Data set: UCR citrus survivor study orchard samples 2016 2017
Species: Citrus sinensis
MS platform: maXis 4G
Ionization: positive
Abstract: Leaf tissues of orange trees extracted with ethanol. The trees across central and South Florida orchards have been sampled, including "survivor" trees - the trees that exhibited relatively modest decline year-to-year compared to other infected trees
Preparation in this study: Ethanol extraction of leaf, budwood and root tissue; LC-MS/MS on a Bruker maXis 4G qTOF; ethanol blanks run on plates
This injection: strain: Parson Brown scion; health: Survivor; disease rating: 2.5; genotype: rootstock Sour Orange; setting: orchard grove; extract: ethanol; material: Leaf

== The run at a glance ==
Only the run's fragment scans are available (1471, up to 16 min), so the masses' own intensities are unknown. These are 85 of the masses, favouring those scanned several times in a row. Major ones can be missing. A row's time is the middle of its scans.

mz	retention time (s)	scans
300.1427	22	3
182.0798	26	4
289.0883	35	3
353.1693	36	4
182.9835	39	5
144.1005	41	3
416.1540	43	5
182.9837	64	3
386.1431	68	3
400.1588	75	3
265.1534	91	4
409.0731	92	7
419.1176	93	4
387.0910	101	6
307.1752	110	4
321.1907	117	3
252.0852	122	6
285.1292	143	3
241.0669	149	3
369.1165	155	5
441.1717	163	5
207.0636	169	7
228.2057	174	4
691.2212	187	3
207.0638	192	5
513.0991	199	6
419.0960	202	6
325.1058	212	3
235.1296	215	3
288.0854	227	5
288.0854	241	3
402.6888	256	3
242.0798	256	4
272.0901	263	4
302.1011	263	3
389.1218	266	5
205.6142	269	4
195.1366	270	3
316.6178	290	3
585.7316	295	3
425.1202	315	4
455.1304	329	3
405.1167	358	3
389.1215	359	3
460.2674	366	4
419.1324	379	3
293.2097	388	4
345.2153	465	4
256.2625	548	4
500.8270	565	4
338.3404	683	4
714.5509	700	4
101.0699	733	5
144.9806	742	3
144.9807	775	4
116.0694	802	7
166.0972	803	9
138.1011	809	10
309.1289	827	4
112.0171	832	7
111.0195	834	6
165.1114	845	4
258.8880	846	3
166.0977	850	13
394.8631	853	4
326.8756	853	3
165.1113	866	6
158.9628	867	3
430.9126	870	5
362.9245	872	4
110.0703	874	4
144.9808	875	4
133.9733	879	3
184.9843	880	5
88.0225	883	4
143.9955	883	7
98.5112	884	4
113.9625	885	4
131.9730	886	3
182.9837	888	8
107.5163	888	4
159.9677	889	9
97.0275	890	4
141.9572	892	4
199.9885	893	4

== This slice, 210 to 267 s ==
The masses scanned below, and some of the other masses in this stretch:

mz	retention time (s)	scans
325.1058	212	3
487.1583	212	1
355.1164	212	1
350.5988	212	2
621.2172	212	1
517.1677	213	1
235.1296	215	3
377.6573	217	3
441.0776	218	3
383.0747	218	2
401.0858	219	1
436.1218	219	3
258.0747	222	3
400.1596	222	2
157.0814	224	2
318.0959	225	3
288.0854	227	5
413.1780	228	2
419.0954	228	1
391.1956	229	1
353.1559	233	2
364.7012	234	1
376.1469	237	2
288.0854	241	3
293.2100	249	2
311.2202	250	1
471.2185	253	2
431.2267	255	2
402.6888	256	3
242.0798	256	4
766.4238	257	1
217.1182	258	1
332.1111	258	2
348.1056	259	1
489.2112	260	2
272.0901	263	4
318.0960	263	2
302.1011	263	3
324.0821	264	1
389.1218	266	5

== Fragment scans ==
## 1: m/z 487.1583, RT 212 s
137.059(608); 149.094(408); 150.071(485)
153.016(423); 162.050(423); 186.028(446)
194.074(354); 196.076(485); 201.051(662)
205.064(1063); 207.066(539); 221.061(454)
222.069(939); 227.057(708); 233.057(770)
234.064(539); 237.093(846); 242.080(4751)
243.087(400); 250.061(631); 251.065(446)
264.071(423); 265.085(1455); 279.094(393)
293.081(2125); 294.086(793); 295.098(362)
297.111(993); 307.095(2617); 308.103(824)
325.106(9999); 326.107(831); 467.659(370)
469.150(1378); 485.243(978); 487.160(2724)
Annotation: Composition C25H27O10+; not identified further.
Annotated peaks:
487.160: C25H27O10+ (precursor)
325.106: C19H17O5+
307.095: C19H15O4+
297.111: C18H17O4+
265.085: C17H13O3+
237.093: C9H17O7+
233.057: C16H9O2+
205.064: C15H9O+
201.051: C12H9O3+
153.016: C7H5O4+
149.094: C10H13O+
137.059: C8H9O2+

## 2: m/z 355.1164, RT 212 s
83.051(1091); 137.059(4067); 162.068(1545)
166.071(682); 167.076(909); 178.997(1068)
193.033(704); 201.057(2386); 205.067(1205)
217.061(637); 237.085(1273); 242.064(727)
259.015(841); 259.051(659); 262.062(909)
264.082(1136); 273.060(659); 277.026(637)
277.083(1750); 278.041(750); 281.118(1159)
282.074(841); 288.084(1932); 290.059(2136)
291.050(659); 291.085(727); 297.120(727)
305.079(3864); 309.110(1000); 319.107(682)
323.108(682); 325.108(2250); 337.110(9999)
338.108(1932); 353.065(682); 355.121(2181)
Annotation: Tentative composition C20H19O6+. This scan alone may not settle the call.

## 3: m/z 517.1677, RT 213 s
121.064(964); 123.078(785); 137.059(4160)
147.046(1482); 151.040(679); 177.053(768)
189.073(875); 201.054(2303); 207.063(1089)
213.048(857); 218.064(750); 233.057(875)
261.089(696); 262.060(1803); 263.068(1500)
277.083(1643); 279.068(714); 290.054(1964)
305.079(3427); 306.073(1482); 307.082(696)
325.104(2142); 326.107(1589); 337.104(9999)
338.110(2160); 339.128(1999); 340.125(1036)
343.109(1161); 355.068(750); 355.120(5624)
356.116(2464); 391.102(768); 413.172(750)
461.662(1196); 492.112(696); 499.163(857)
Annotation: Composition C26H29O11+; not identified further.
Annotated peaks:
391.102: C19H19O9+
337.104: C20H17O5+
325.104: C19H17O5+
305.079: C19H13O4+
279.068: C10H15O9+
277.083: C18H13O3+
263.068: C17H11O3+
261.089: C18H13O2+
233.057: C16H9O2+
207.063: C11H11O4+
201.054: C12H9O3+
189.073: C8H13O5+
177.053: C10H9O3+
137.059: C8H9O2+
123.078: C8H11O+
121.064: C8H9O+

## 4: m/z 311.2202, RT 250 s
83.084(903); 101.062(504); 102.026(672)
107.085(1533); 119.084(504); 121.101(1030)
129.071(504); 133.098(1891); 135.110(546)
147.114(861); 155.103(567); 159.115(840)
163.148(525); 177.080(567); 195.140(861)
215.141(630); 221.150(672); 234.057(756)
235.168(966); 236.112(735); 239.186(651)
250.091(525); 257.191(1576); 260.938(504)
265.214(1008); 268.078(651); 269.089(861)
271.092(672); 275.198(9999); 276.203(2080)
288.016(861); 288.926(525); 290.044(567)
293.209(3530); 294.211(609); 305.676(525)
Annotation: Composition C18H31O4+; not identified further.
Annotated peaks:
293.209: C18H29O3+ loss of H2O
275.198: C18H27O2+ loss of 2 H2O
265.214: C17H29O2+ loss of CH2O2
235.168: C15H23O2+ loss of C3H8O2
221.150: C14H21O2+ loss of C4H10O2
215.141: C15H19O+
163.148: C12H19+
159.115: C12H15+
121.101: C9H13+
119.084: C9H11+
107.085: C8H11+
83.084: C6H11+

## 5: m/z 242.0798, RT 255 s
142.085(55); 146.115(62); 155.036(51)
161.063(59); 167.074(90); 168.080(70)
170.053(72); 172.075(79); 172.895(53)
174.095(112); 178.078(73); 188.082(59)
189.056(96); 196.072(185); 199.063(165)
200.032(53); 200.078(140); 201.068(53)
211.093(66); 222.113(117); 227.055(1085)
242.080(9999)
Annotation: Composition C14H12NO3+; not identified further.
Possible structures for C14H11NO3 [M+H]+ (probability):
1,3-dihydroxy-8-methyl-10H-acridin-9-one, Cc1cccc2[nH]c3cc(O)cc(O)c3c(=O)c12 (7%)
8-methoxy-3-methyl-9H-carbazole-1,4-dione, COc1cccc2c3c([nH]c12)C(=O)C=C(C)C3=O (6%)
1,3-dihydroxy-N-methylacridone, Cn1c2ccccc2c(=O)c2c(O)cc(O)cc21 (4%)
other (83%)
Annotated peaks:
242.080: C14H12NO3+ (precursor)
200.032: C11H6NO3+ loss of C3H6
172.075: C11H10NO+ loss of C3H2O2
168.080: C12H10N+ loss of C2H2O3

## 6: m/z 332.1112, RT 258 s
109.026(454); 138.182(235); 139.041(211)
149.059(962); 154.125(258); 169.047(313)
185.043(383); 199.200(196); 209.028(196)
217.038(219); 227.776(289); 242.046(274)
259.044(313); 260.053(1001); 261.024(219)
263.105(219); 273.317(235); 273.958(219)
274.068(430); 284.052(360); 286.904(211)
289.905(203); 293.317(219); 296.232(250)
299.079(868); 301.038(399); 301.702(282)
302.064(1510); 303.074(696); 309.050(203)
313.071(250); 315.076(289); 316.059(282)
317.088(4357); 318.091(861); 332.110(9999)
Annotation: Ion C17H18NO6+, likely [M+H]+ of C17H17NO6; structure open.
Annotated peaks:
332.110: C17H18NO6+ (precursor)
302.064: C15H12NO6+ loss of C2H6
284.052: C15H10NO5+
274.068: C14H12NO5+ loss of C3H6O
260.053: C13H10NO5+ loss of C4H8O
185.043: C8H9O5+
169.047: C8H9O4+
149.059: C9H9O2+
109.026: C6H5O2+

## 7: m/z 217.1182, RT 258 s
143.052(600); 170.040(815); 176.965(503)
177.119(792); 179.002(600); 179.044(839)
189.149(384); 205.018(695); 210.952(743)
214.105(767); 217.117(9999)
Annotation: Composition C12H18NaO2+; not identified further. This ion alone may not settle the call.

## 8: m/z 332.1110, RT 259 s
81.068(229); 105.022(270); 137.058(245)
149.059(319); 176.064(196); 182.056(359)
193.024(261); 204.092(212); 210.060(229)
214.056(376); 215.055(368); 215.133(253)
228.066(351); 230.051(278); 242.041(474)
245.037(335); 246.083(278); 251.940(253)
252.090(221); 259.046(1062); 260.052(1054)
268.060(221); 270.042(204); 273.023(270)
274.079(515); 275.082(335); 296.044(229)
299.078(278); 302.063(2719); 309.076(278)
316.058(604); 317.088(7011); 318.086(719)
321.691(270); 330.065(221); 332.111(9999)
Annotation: Ion C17H18NO6+, likely [M+H]+ of C17H17NO6; structure open.
Annotated peaks:
332.111: C17H18NO6+ (precursor)
302.063: C15H12NO6+ loss of C2H6
260.052: C13H10NO5+ loss of C4H8O
242.041: C13H8NO4+ loss of C4H10O2
149.059: C9H9O2+

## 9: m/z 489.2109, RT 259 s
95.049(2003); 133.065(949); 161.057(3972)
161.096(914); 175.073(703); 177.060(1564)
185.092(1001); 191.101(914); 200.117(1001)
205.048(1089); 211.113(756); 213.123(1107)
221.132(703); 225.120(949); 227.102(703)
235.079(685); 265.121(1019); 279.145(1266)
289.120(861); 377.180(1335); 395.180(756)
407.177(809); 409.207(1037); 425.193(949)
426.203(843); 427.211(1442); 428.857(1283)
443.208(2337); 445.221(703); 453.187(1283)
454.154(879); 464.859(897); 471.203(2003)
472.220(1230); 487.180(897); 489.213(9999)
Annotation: Neutral losses: 2 H2O to 453.187, CO2 to 445.221, CH2O2 + H2O to 425.193. Low-mass fragments fit 95.049 C6H7O+.

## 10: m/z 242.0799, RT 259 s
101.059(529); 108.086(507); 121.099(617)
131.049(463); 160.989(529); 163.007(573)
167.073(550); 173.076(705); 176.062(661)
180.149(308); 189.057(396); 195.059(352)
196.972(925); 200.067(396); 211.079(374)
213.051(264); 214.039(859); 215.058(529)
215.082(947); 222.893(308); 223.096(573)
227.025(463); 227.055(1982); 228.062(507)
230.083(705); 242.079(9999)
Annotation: Tentative composition C14H12NO3+.

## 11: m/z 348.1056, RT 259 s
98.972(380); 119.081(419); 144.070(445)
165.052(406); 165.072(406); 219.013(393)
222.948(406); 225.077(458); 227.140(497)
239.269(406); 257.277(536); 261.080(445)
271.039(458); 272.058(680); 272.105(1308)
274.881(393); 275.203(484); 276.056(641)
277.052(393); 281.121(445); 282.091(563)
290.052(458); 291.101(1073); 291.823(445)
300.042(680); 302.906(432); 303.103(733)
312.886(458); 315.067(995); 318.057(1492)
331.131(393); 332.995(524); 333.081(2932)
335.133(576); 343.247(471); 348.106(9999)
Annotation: Tentative composition C17H18NO7+.

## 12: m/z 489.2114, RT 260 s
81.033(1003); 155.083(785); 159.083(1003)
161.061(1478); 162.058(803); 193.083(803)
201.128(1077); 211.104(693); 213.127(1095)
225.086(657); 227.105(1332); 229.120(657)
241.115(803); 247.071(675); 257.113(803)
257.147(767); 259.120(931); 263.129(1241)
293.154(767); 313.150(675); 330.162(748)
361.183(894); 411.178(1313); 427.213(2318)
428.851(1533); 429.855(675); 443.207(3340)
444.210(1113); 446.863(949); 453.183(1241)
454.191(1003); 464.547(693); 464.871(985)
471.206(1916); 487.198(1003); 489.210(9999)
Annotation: Tentative composition C26H33O9+.

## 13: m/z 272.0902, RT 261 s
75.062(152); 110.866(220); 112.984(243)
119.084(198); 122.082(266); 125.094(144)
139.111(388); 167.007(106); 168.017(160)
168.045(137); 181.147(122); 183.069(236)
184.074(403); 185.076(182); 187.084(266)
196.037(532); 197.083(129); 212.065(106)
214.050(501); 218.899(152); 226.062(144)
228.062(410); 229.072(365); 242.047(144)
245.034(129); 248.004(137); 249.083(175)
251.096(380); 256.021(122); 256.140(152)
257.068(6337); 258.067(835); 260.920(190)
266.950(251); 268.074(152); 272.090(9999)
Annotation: Tentative composition C15H14NO4+. This scan alone may not settle the call.
Annotated peaks:
272.090: C15H14NO4+ (precursor)
228.062: C13H10NO3+ loss of C2H4O

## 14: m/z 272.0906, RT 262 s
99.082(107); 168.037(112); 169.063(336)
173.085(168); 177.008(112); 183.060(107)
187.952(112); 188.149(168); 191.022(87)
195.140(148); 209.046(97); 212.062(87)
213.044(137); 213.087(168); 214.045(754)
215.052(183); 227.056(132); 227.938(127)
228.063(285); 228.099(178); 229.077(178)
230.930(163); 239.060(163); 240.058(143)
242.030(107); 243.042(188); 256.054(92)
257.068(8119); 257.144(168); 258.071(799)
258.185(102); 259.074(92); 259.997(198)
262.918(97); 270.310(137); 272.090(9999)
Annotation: Composition C15H14NO4+; not identified further. This scan alone may not settle the call.

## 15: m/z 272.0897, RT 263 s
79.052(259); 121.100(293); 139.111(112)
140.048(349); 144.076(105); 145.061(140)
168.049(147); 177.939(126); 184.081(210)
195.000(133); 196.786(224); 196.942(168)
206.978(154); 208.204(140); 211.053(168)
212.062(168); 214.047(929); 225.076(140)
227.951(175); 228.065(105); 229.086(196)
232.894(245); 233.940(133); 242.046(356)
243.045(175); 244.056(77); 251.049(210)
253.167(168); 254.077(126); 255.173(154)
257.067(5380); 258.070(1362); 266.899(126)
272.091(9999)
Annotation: Tentative composition C15H14NO4+. This scan alone may not settle the call.
Annotated peaks:
272.091: C15H14NO4+ (precursor)
214.047: C12H8NO3+ loss of C3H6O
140.048: C10H6N+
79.052: C6H7+

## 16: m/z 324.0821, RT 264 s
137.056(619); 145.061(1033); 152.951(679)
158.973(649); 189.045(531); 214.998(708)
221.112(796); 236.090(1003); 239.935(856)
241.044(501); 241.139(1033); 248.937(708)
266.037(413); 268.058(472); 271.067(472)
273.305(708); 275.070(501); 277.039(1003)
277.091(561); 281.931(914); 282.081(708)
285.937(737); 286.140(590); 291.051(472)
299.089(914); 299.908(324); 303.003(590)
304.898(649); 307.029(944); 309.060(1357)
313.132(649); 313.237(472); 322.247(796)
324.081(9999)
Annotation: Tentative composition C16H15NNaO5+. This ion alone may not settle the call.

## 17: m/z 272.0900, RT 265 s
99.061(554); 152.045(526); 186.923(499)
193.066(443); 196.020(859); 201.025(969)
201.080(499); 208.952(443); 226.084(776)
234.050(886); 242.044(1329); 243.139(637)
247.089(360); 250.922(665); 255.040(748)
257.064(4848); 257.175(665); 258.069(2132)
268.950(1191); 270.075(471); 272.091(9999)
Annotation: Tentative composition C15H14NO4+.

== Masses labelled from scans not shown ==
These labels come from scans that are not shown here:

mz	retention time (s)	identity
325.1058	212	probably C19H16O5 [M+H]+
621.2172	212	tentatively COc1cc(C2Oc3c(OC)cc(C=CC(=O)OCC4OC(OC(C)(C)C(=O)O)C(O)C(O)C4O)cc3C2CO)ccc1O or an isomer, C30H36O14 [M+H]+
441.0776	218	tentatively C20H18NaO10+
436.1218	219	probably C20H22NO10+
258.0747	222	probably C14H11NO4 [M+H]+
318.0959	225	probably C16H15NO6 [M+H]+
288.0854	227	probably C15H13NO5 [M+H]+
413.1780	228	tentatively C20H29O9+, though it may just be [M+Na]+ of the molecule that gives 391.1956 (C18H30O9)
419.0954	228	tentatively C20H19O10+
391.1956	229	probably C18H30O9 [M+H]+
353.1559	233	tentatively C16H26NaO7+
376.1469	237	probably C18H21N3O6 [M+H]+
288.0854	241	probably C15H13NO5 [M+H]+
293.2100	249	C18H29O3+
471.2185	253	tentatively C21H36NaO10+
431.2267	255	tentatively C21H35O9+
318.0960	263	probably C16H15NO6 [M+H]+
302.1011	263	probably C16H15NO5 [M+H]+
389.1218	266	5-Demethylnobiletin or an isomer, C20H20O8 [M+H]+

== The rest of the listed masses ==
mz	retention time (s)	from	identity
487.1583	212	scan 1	C25H27O10+
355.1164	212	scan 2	tentatively C20H19O6+
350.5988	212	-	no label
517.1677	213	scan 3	C26H29O11+
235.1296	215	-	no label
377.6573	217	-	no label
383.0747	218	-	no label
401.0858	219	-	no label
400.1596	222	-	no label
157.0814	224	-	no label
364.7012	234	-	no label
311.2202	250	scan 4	C18H31O4+
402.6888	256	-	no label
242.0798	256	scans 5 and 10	C14H12NO3+
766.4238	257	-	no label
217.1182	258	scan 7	probably C12H18NaO2+
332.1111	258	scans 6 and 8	probably C17H17NO6 [M+H]+
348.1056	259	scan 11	tentatively C17H18NO7+
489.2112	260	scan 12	tentatively C26H33O9+
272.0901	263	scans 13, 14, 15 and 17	tentatively C15H14NO4+
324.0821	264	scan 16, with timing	probably [M+Na]+ of the molecule that gives 302.1011 (C16H15NO5)

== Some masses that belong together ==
- At 263 s, 2 masses probably come from one molecule, C16H15NO5: 302.1011 [M+H]+ and 324.0821 [M+Na]+.